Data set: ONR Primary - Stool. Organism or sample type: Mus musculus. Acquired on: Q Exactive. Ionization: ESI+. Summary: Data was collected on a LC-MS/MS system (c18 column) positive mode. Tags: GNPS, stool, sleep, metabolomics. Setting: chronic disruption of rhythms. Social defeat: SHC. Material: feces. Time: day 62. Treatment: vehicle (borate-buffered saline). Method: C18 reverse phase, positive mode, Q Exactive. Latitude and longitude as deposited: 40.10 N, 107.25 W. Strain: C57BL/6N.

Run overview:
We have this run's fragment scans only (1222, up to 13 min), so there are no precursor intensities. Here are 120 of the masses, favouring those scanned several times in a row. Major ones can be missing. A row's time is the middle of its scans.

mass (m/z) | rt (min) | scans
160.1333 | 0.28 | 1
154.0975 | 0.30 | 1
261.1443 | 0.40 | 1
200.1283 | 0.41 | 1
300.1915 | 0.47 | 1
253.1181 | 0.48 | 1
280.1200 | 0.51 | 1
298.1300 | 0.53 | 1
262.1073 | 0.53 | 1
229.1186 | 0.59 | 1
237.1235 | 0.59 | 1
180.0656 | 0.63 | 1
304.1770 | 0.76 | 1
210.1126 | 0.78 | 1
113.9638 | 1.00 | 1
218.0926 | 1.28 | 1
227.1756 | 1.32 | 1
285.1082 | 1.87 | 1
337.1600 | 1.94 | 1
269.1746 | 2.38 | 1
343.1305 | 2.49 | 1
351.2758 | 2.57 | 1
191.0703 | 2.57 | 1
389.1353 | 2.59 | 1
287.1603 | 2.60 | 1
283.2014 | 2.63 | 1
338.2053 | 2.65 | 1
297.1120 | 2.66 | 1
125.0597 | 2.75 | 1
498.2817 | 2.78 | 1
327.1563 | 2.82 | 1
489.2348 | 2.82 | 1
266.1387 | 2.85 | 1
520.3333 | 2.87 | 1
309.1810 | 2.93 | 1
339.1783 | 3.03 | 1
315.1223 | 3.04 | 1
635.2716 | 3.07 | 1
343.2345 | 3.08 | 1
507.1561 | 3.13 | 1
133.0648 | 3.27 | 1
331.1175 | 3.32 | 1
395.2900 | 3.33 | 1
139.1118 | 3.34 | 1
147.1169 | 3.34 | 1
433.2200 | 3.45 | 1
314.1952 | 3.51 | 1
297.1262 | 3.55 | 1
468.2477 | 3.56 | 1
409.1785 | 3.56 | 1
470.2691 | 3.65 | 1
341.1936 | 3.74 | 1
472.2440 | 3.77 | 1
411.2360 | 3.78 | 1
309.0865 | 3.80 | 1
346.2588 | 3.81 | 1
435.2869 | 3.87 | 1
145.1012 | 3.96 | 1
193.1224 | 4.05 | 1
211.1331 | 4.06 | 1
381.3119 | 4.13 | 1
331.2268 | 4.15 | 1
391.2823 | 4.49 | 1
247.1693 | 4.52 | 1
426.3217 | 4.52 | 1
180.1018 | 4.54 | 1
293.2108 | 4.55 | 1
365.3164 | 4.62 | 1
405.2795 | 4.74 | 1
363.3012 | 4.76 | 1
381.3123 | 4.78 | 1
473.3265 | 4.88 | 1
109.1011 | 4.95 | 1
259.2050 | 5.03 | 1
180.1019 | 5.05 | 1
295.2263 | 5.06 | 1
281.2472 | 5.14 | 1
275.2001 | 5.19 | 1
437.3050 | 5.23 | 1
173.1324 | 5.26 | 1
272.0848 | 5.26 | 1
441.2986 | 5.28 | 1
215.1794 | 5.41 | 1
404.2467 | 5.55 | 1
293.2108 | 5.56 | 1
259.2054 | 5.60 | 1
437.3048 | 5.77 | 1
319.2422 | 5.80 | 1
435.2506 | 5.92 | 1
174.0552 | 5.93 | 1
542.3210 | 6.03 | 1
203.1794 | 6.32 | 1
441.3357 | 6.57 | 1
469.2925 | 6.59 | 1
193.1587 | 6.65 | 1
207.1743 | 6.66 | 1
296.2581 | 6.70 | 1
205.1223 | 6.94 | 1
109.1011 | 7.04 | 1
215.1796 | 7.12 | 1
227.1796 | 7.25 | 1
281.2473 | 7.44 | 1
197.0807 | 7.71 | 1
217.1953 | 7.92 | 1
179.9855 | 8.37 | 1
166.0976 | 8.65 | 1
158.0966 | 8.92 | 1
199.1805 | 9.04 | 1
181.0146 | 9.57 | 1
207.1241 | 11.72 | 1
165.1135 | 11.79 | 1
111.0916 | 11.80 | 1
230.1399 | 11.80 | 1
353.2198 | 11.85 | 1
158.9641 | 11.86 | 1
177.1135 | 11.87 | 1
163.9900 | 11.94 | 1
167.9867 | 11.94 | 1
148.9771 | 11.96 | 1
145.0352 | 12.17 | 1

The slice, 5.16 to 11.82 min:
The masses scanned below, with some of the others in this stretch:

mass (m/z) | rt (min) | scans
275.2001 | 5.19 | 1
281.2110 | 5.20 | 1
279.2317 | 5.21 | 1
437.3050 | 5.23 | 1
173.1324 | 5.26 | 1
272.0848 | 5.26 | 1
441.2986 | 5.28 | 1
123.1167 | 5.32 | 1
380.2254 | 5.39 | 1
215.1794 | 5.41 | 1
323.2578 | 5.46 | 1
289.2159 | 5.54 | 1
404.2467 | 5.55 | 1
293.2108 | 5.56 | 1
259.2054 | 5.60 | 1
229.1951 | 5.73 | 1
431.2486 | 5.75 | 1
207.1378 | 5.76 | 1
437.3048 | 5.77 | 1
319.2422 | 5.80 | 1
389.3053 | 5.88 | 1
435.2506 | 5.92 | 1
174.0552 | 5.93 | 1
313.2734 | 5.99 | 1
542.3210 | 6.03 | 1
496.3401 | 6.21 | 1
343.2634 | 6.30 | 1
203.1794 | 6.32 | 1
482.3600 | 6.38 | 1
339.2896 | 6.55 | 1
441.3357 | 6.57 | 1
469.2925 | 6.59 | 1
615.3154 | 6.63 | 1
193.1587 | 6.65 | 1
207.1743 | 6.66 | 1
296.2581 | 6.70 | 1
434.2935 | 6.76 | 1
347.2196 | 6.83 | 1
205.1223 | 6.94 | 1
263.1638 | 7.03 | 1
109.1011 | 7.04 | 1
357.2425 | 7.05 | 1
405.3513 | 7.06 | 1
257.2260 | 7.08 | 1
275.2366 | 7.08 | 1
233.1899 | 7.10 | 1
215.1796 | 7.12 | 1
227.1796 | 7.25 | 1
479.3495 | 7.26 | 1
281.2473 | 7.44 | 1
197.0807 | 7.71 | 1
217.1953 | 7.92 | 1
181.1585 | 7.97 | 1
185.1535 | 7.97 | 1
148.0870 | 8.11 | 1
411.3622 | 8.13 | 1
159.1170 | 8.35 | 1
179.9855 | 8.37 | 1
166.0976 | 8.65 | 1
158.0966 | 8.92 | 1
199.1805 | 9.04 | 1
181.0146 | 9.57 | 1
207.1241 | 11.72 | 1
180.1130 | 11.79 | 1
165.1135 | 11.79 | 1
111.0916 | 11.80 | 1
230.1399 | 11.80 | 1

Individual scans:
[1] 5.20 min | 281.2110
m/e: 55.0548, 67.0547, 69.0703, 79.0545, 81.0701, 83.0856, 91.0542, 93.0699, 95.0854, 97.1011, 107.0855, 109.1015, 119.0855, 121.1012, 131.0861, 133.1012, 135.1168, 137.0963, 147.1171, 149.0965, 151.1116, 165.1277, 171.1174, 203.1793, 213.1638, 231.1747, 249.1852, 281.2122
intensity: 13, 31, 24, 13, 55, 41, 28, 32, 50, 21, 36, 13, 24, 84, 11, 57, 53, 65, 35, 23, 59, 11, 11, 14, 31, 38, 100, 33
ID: Level 3: related to FA 18:3;O, with -CH2 (-14.0157 Da). That gives C17H28O3 ([M+H]+). The formula is firmer than the structure.
Annotated peaks: 55.0548 C4H7+; 67.0547 C5H7+; 69.0703 C5H9+; 79.0545 C6H7+; 81.0701 C6H9+; 83.0856 C6H11+; 91.0542 C7H7+; 93.0699 C7H9+; 95.0854 C7H11+; 97.1011 C7H13+; 107.0855 C8H11+; 109.1015 C8H13+; 119.0855 C9H11+; 121.1012 C9H13+; 131.0861 C10H11+; 133.1012 C10H13+; 135.1168 C10H15+; 137.0963 C9H13O+; 147.1171 C11H15+; 149.0965 C10H13O+; 151.1116 C10H15O+; 165.1277 C11H17O+; 281.2122 C17H29O3+ (precursor)

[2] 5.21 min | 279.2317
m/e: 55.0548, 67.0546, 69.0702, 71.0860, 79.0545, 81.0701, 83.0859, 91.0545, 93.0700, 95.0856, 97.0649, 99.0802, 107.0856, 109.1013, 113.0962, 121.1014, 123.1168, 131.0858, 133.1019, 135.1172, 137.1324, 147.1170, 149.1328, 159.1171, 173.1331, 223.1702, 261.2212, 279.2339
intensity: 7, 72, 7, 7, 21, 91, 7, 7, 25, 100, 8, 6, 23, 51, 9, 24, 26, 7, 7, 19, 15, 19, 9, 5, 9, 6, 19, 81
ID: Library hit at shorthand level: FA 18:2;O | C18H32O3 | [M+H-H2O]+. Class: fatty acid.
Annotated peaks: 55.0548 C4H7+; 67.0546 C5H7+; 69.0702 C5H9+; 71.0860 C5H11+; 79.0545 C6H7+; 81.0701 C6H9+; 83.0859 C6H11+; 91.0545 C7H7+; 93.0700 C7H9+; 95.0856 C7H11+; 97.0649 C6H9O+; 99.0802 C6H11O+; 107.0856 C8H11+; 109.1013 C8H13+; 113.0962 C7H13O+; 121.1014 C9H13+; 123.1168 C9H15+; 131.0858 C10H11+; 133.1019 C10H13+; 135.1172 C10H15+; 137.1324 C10H17+; 147.1170 C11H15+; 149.1328 C11H17+; 261.2212 C18H29O+; 279.2339 C18H31O2+ (precursor)

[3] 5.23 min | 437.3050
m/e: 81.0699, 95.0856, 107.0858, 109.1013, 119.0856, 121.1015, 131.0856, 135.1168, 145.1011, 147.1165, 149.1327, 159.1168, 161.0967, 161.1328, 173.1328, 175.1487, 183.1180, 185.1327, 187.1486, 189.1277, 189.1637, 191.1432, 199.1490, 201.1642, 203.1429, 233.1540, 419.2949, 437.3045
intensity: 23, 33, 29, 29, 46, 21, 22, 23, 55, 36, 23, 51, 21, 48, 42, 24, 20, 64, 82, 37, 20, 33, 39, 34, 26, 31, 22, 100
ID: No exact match. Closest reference: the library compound, C=C(C)C1CCC2(C(=O)O)CCC3(C)C(CCC4C5(C)CCC(=O)C(C)(C)C5C(O)CC43C)C12 ([M+H-H2O]+ 453.3363), shifted by -16.0313 (-CH4). That gives C29H41O3+. The formula is firmer than the structure.
Annotated peaks: 81.0699 C6H9+; 107.0858 C8H11+; 109.1013 C8H13+; 119.0856 C9H11+; 121.1015 C9H13+; 131.0856 C10H11+; 135.1168 C10H15+; 145.1011 C11H13+; 147.1165 C11H15+; 149.1327 C11H17+; 159.1168 C12H15+; 161.0967 C11H13O+; 161.1328 C12H17+; 173.1328 C13H17+; 175.1487 C13H19+; 185.1327 C14H17+; 187.1486 C14H19+; 189.1277 C13H17O+; 189.1637 C14H21+; 199.1490 C15H19+; 201.1642 C15H21+; 203.1429 C14H19O+; 437.3045 C29H41O3+ (precursor)

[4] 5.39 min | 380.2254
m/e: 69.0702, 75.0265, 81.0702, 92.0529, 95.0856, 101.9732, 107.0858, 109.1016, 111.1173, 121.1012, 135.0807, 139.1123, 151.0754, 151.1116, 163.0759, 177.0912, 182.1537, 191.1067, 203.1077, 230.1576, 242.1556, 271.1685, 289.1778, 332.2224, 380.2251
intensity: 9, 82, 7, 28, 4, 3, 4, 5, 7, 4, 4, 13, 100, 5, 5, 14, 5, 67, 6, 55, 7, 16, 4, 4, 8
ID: Ion C21H34NO3S+, likely [M+H]+ of C21H33NO3S; structure open. Class: Benzopyrans.
Candidates for C21H33NO3S [M+H]+, with the chance of each: CSCCNC(=O)C(C)CCCC1(C)CCc2cc(O)c(C)c(C)c2O1 (in silico): 0.21; other: 0.79
Annotated peaks: 69.0702 C5H9+; 75.0265 C3H7S+; 81.0702 C6H9+; 92.0529 C3H10NS+; 95.0856 C7H11+; 109.1016 C8H13+; 111.1173 C8H15+; 121.1012 C9H13+; 139.1123 C9H15O+; 151.0754 C9H11O2+; 151.1116 C10H15O+; 163.0759 C10H11O2+; 177.0912 C11H13O2+; 182.1537 C11H20NO+; 191.1067 C12H15O2+; 203.1077 C13H15O2+; 230.1576 C12H24NOS+; 271.1685 C18H23O2+; 380.2251 C21H34NO3S+ (precursor)

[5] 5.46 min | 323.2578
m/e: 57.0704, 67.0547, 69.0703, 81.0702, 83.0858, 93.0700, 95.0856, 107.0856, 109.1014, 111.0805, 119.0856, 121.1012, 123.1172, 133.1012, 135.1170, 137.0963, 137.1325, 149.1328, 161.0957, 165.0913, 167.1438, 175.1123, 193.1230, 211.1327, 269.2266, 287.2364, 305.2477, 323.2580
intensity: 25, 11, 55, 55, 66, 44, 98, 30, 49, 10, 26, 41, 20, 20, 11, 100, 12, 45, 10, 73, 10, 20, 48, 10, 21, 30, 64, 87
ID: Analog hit: FA 20:3 | [M+H]+ | delta +15.9949 | +O. Ion C20H35O3+, neutral C20H34O3. Most simply an extra oxygen (hydroxylated or oxidized form), position undetermined. The link is tentative.
Annotated peaks: 57.0704 C4H9+; 67.0547 C5H7+; 69.0703 C5H9+; 81.0702 C6H9+; 83.0858 C6H11+; 93.0700 C7H9+; 95.0856 C7H11+; 107.0856 C8H11+; 109.1014 C8H13+; 111.0805 C7H11O+; 119.0856 C9H11+; 121.1012 C9H13+; 123.1172 C9H15+; 133.1012 C10H13+; 135.1170 C10H15+; 137.0963 C9H13O+; 137.1325 C10H17+; 149.1328 C11H17+; 161.0957 C11H13O+; 165.0913 C10H13O2+; 167.1438 C11H19O+; 175.1123 C12H15O+; 193.1230 C12H17O2+; 211.1327 C12H19O3+; 287.2364 C20H31O+; 305.2477 C20H33O2+; 323.2580 C20H35O3+ (precursor)

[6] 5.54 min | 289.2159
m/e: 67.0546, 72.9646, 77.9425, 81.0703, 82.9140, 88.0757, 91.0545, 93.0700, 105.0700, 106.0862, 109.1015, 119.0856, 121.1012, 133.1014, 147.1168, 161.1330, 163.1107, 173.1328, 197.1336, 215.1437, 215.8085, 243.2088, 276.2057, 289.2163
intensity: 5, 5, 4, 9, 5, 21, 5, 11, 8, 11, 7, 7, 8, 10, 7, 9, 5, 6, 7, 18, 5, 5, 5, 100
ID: Ion formula C19H29O2+; adduct and structure open.
Candidates for C19H28O2 [M+H]+, with the chance of each: CC12CCCC1C1CCC3CCC(=O)CC3(C)C1C(=O)C2: 0.08; androstanedione, CC12CCC3C(CCC4CC(=O)CCC43C)C1CCC2=O: 0.06; CC12CC(=O)C3C(CCC4CCCCC43C)C1CCC2=O: 0.05; other: 0.81
Annotated peaks: 67.0546 C5H7+; 81.0703 C6H9+; 91.0545 C7H7+; 93.0700 C7H9+; 105.0700 C8H9+; 109.1015 C8H13+; 119.0856 C9H11+; 121.1012 C9H13+; 133.1014 C10H13+; 147.1168 C11H15+; 161.1330 C12H17+; 173.1328 C13H17+; 215.1437 C15H19O+; 289.2163 C19H29O2+ (precursor)

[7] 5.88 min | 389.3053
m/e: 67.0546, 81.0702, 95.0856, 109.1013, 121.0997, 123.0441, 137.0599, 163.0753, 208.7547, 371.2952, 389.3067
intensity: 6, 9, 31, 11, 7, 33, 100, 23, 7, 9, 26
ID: Ion formula C25H41O3+; adduct and structure open.
Annotated peaks: 67.0546 C5H7+; 81.0702 C6H9+; 95.0856 C7H11+; 109.1013 C8H13+; 123.0441 C7H7O2+; 137.0599 C8H9O2+; 163.0753 C10H11O2+; 371.2952 C25H39O2+; 389.3067 C25H41O3+ (precursor)

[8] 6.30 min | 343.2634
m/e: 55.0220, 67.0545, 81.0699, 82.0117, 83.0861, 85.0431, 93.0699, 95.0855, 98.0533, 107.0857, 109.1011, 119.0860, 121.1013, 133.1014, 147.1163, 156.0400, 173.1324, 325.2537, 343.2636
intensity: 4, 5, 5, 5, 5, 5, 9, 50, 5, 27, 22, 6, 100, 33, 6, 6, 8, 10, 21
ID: Ion formula probably C23H35O2+.
Annotated peaks: 67.0545 C5H7+; 81.0699 C6H9+; 83.0861 C6H11+; 93.0699 C7H9+; 95.0855 C7H11+; 107.0857 C8H11+; 109.1011 C8H13+; 119.0860 C9H11+; 121.1013 C9H13+; 133.1014 C10H13+; 147.1163 C11H15+; 173.1324 C13H17+; 325.2537 C23H33O+; 343.2636 C23H35O2+ (precursor)

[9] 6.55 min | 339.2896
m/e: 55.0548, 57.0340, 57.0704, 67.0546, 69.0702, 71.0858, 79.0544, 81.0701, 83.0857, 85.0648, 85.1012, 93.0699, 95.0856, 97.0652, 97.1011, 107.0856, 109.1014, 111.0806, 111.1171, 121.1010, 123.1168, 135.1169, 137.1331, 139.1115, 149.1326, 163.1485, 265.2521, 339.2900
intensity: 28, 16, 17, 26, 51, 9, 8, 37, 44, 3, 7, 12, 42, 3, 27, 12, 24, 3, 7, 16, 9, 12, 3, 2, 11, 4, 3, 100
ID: Ion formula C21H39O3+; adduct and structure open. Class: Glycerolipids.
Annotated peaks: 55.0548 C4H7+; 57.0340 C3H5O+; 57.0704 C4H9+; 67.0546 C5H7+; 69.0702 C5H9+; 71.0858 C5H11+; 79.0544 C6H7+; 81.0701 C6H9+; 83.0857 C6H11+; 85.0648 C5H9O+; 85.1012 C6H13+; 93.0699 C7H9+; 95.0856 C7H11+; 97.0652 C6H9O+; 97.1011 C7H13+; 107.0856 C8H11+; 109.1014 C8H13+; 111.0806 C7H11O+; 111.1171 C8H15+; 121.1010 C9H13+; 123.1168 C9H15+; 135.1169 C10H15+; 137.1331 C10H17+; 139.1115 C9H15O+; 149.1326 C11H17+; 163.1485 C12H19+; 265.2521 C18H33O+; 339.2900 C21H39O3+ (precursor)

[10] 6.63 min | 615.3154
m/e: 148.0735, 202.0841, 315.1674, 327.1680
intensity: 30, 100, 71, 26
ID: Ion C33H44N4NaO6+, likely [M+Na]+ of C33H44N4O6; structure open. Class: Tetrapyrroles and derivatives.
Candidates for C33H44N4O6 [M+Na]+, with the chance of each: C=CC1=C(C)C(Cc2[nH]c(CC3=C(CCC(=O)O)C(C)C(=CC4NC(=O)C(C)C4CC)N3)c(CCC(=O)O)c2C)NC1=O: 0.14; other: 0.86
Annotated peaks: 148.0735 C7H11NNaO+; 202.0841 C10H13NNaO2+

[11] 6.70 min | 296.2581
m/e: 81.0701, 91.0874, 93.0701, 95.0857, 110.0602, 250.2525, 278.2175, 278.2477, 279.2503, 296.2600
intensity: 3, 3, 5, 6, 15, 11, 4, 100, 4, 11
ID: Ion formula C18H34NO2+; adduct and structure open.
Annotated peaks: 93.0701 C7H9+; 95.0857 C7H11+; 110.0602 C6H8NO+; 250.2525 C17H32N+; 278.2477 C18H32NO+; 296.2600 C18H34NO2+ (precursor)

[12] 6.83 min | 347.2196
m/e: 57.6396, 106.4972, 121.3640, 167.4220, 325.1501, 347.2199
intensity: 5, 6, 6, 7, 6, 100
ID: Ion formula C19H32NaO4+; adduct and structure open. Another ion of the same compound would help confirm this.

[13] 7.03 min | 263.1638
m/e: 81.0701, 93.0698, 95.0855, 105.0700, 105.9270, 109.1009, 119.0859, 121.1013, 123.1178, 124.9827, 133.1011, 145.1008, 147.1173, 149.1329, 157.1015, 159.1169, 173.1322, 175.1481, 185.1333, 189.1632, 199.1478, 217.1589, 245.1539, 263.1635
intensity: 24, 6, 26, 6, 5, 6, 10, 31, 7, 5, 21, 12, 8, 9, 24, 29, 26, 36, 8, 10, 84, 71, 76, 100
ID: Ion formula C16H23O3+; adduct and structure open.
Annotated peaks: 81.0701 C6H9+; 93.0698 C7H9+; 95.0855 C7H11+; 105.0700 C8H9+; 109.1009 C8H13+; 119.0859 C9H11+; 121.1013 C9H13+; 123.1178 C9H15+; 133.1011 C10H13+; 145.1008 C11H13+; 147.1173 C11H15+; 149.1329 C11H17+; 157.1015 C12H13+; 159.1169 C12H15+; 173.1322 C13H17+; 175.1481 C13H19+; 185.1333 C14H17+; 189.1632 C14H21+; 199.1478 C15H19+; 217.1589 C15H21O+; 245.1539 C16H21O2+; 263.1635 C16H23O3+ (precursor)

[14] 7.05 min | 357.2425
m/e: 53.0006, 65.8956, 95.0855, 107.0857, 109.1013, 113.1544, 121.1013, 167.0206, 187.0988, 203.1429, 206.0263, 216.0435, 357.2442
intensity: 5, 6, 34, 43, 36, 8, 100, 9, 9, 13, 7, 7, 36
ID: Ion formula C23H33O3+; adduct and structure open.
Candidates, with the chance of each: Digitoxigenin, CC12CCC(O)CC1CCC1C2CCC2(C)C(C3=CC(=O)OC3)CCC12O as [M+H-H2O]+: 0.16; C=C1C=C(OC)C(=O)C(CC2(C)C(C)CCC3(C)C(=C)CCCC32)=C1O as [M+H]+: 0.03; other: 0.81
Annotated peaks: 95.0855 C7H11+; 107.0857 C8H11+; 109.1013 C8H13+; 121.1013 C9H13+; 203.1429 C14H19O+; 357.2442 C23H33O3+ (precursor)

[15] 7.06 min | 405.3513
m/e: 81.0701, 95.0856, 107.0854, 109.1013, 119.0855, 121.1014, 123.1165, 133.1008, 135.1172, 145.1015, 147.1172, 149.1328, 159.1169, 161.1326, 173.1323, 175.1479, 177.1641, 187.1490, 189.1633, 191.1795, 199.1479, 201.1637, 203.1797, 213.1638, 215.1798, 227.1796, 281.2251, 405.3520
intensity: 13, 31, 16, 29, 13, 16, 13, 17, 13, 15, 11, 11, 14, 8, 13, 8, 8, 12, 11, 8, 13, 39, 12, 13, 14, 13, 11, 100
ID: Ion formula C30H45+; adduct and structure open.
Annotated peaks: 81.0701 C6H9+; 95.0856 C7H11+; 107.0854 C8H11+; 109.1013 C8H13+; 119.0855 C9H11+; 121.1014 C9H13+; 123.1165 C9H15+; 133.1008 C10H13+; 135.1172 C10H15+; 145.1015 C11H13+; 147.1172 C11H15+; 149.1328 C11H17+; 159.1169 C12H15+; 161.1326 C12H17+; 173.1323 C13H17+; 175.1479 C13H19+; 177.1641 C13H21+; 187.1490 C14H19+; 189.1633 C14H21+; 191.1795 C14H23+; 199.1479 C15H19+; 201.1637 C15H21+; 203.1797 C15H23+; 213.1638 C16H21+; 215.1798 C16H23+; 227.1796 C17H23+; 405.3520 C30H45+ (precursor)

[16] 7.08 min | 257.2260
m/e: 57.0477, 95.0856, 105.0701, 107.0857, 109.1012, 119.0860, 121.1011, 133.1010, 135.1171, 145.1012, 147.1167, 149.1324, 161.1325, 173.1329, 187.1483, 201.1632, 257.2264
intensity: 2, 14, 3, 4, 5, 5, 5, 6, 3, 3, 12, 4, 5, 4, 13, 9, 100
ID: Ion formula C19H29+; adduct and structure open.
Annotated peaks: 95.0856 C7H11+; 105.0701 C8H9+; 107.0857 C8H11+; 109.1012 C8H13+; 119.0860 C9H11+; 121.1011 C9H13+; 133.1010 C10H13+; 135.1171 C10H15+; 145.1012 C11H13+; 147.1167 C11H15+; 149.1324 C11H17+; 161.1325 C12H17+; 173.1329 C13H17+; 187.1483 C14H19+; 201.1632 C15H21+; 257.2264 C19H29+ (precursor)

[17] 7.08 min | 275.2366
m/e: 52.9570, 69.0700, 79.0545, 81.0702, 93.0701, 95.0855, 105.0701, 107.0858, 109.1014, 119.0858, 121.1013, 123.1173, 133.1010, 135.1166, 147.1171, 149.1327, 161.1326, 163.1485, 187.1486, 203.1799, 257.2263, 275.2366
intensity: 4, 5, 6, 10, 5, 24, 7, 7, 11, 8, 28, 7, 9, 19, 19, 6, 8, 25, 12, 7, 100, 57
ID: Ion formula C19H31O+; adduct and structure open.
Annotated peaks: 69.0700 C5H9+; 79.0545 C6H7+; 81.0702 C6H9+; 93.0701 C7H9+; 95.0855 C7H11+; 105.0701 C8H9+; 107.0858 C8H11+; 109.1014 C8H13+; 119.0858 C9H11+; 121.1013 C9H13+; 123.1173 C9H15+; 133.1010 C10H13+; 135.1166 C10H15+; 147.1171 C11H15+; 149.1327 C11H17+; 161.1326 C12H17+; 163.1485 C12H19+; 187.1486 C14H19+; 203.1799 C15H23+; 257.2263 C19H29+; 275.2366 C19H31O+ (precursor)

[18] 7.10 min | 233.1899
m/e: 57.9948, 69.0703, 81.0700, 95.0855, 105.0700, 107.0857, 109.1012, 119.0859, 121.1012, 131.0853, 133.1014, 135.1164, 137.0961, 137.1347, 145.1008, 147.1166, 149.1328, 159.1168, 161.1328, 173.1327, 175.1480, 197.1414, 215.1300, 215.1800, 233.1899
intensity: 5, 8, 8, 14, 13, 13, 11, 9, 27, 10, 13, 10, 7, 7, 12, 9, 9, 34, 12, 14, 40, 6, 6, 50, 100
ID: Ion formula C16H25O+; adduct and structure open.
Annotated peaks: 69.0703 C5H9+; 81.0700 C6H9+; 95.0855 C7H11+; 105.0700 C8H9+; 107.0857 C8H11+; 109.1012 C8H13+; 119.0859 C9H11+; 121.1012 C9H13+; 131.0853 C10H11+; 133.1014 C10H13+; 135.1164 C10H15+; 137.0961 C9H13O+; 145.1008 C11H13+; 147.1166 C11H15+; 149.1328 C11H17+; 159.1168 C12H15+; 161.1328 C12H17+; 173.1327 C13H17+; 175.1480 C13H19+; 215.1800 C16H23+; 233.1899 C16H25O+ (precursor)

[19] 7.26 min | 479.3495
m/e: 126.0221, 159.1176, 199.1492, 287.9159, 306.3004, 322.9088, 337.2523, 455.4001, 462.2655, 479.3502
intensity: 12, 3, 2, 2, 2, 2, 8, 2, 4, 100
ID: Ion formula C30H48NaO3+; adduct and structure open. Another ion of the same compound would help confirm this.

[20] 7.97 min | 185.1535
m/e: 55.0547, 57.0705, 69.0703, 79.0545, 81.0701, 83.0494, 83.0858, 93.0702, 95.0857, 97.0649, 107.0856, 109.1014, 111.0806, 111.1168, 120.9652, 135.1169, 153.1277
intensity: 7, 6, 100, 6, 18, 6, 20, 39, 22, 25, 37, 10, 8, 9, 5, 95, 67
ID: Ion formula C11H21O2+; adduct and structure open.
Annotated peaks: 55.0547 C4H7+; 57.0705 C4H9+; 69.0703 C5H9+; 79.0545 C6H7+; 81.0701 C6H9+; 83.0494 C5H7O+; 83.0858 C6H11+; 93.0702 C7H9+; 95.0857 C7H11+; 97.0649 C6H9O+; 107.0856 C8H11+; 109.1014 C8H13+; 111.0806 C7H11O+; 111.1168 C8H15+; 135.1169 C10H15+; 153.1277 C10H17O+

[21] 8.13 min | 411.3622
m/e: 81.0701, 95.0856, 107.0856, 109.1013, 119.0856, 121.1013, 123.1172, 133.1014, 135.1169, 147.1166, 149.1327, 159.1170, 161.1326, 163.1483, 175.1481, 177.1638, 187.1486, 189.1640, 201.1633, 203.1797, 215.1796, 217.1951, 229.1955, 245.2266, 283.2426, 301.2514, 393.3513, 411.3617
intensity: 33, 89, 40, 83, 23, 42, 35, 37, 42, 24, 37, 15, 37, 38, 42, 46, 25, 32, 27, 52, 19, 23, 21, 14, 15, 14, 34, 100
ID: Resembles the [M+H-H2O]+ spectrum of Beta-Boswellic acid (CC1CCC2(C)CCC3(C)C(=CCC4C5(C)CCC(O)C(C)(C(=O)O)C5CCC43C)C2C1C, m/z 439.3571); the precursor differs by -CO. Ion formula C29H47O+. The formula is firmer than the structure.
Annotated peaks: 81.0701 C6H9+; 95.0856 C7H11+; 107.0856 C8H11+; 109.1013 C8H13+; 119.0856 C9H11+; 121.1013 C9H13+; 123.1172 C9H15+; 133.1014 C10H13+; 135.1169 C10H15+; 147.1166 C11H15+; 149.1327 C11H17+; 159.1170 C12H15+; 161.1326 C12H17+; 163.1483 C12H19+; 175.1481 C13H19+; 177.1638 C13H21+; 187.1486 C14H19+; 189.1640 C14H21+; 201.1633 C15H21+; 203.1797 C15H23+; 215.1796 C16H23+; 217.1951 C16H25+; 245.2266 C18H29+; 411.3617 C29H47O+ (precursor)

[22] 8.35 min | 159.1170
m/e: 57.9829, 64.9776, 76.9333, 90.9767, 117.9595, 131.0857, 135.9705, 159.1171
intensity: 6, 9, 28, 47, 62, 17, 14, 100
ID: Ion formula probably C12H15+. May be an in-source fragment.

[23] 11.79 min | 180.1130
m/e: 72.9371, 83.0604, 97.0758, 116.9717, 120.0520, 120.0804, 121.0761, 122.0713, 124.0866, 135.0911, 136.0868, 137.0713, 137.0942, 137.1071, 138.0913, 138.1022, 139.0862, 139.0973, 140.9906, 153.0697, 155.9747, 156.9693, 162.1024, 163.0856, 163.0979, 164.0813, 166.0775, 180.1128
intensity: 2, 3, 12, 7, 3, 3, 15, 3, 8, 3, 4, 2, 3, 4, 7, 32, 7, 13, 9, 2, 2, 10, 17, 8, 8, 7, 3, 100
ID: Ion formula C9H14N3O+; adduct and structure open.
Annotated peaks: 83.0604 C4H7N2+; 97.0758 C5H9N2+; 120.0804 C8H10N+; 121.0761 C7H9N2+; 122.0713 C6H8N3+; 124.0866 C6H10N3+; 135.0911 C8H11N2+; 136.0868 C7H10N3+; 137.0713 C7H9N2O+; 137.0942 C7H11N3+•; 137.1071 C8H13N2+; 138.0913 C8H12NO+; 138.1022 C7H12N3+; 139.0862 C7H11N2O+; 162.1024 C9H12N3+; 164.0813 C8H10N3O+; 180.1128 C9H14N3O+ (precursor)

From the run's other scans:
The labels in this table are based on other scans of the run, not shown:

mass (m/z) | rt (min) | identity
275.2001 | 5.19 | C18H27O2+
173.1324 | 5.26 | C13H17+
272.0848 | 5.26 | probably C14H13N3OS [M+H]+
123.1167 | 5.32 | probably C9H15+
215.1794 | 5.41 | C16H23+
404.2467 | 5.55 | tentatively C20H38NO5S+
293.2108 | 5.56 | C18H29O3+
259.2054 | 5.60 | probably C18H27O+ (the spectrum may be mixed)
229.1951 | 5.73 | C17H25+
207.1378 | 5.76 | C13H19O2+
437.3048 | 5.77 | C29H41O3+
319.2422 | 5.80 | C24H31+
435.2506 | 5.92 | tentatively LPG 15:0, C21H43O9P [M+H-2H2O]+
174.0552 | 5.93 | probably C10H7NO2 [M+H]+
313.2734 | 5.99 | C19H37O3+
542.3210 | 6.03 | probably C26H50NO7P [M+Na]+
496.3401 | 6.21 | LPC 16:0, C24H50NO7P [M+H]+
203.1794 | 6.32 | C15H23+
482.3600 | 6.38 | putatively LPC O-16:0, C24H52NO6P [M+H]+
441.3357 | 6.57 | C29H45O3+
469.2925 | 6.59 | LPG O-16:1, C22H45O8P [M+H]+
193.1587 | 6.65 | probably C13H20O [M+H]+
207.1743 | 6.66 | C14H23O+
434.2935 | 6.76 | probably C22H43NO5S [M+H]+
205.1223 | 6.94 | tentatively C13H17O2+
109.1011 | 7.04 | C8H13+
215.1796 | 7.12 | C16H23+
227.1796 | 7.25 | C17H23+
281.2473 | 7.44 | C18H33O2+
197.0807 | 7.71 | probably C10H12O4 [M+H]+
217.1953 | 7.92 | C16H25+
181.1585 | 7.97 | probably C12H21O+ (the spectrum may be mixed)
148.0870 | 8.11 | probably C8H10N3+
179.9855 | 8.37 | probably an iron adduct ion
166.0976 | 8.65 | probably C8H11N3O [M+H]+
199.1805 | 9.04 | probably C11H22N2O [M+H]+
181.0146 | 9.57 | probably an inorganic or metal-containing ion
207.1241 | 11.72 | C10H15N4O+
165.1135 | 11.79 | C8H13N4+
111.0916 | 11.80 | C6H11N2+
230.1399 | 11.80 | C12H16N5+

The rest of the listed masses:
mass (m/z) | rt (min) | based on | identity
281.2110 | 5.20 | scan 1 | probably C17H28O3 [M+H]+
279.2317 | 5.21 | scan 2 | putatively FA 18:2;O, C18H32O3 [M+H-H2O]+
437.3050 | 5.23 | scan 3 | C29H41O3+
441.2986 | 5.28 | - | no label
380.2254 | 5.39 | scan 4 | probably C21H33NO3S [M+H]+
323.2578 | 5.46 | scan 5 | probably C20H34O3 [M+H]+
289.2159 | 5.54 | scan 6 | C19H29O2+
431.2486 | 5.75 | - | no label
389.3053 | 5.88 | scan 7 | C25H41O3+
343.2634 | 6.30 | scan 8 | tentatively C23H35O2+
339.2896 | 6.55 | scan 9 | C21H39O3+
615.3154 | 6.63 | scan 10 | probably C33H44N4O6 [M+Na]+
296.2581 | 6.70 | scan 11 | C18H34NO2+
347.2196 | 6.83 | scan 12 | probably C19H32NaO4+
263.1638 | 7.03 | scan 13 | C16H23O3+
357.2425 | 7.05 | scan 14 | C23H33O3+
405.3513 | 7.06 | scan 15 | C30H45+
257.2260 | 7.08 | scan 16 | C19H29+
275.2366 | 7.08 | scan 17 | C19H31O+
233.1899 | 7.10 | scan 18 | C16H25O+
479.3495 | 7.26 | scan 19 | probably C30H48NaO3+
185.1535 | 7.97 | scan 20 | C11H21O2+
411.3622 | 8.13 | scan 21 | C29H47O+
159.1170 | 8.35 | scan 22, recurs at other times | tentatively C12H15+ (perhaps background, or a peak's tail)
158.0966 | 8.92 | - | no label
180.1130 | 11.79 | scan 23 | C9H14N3O+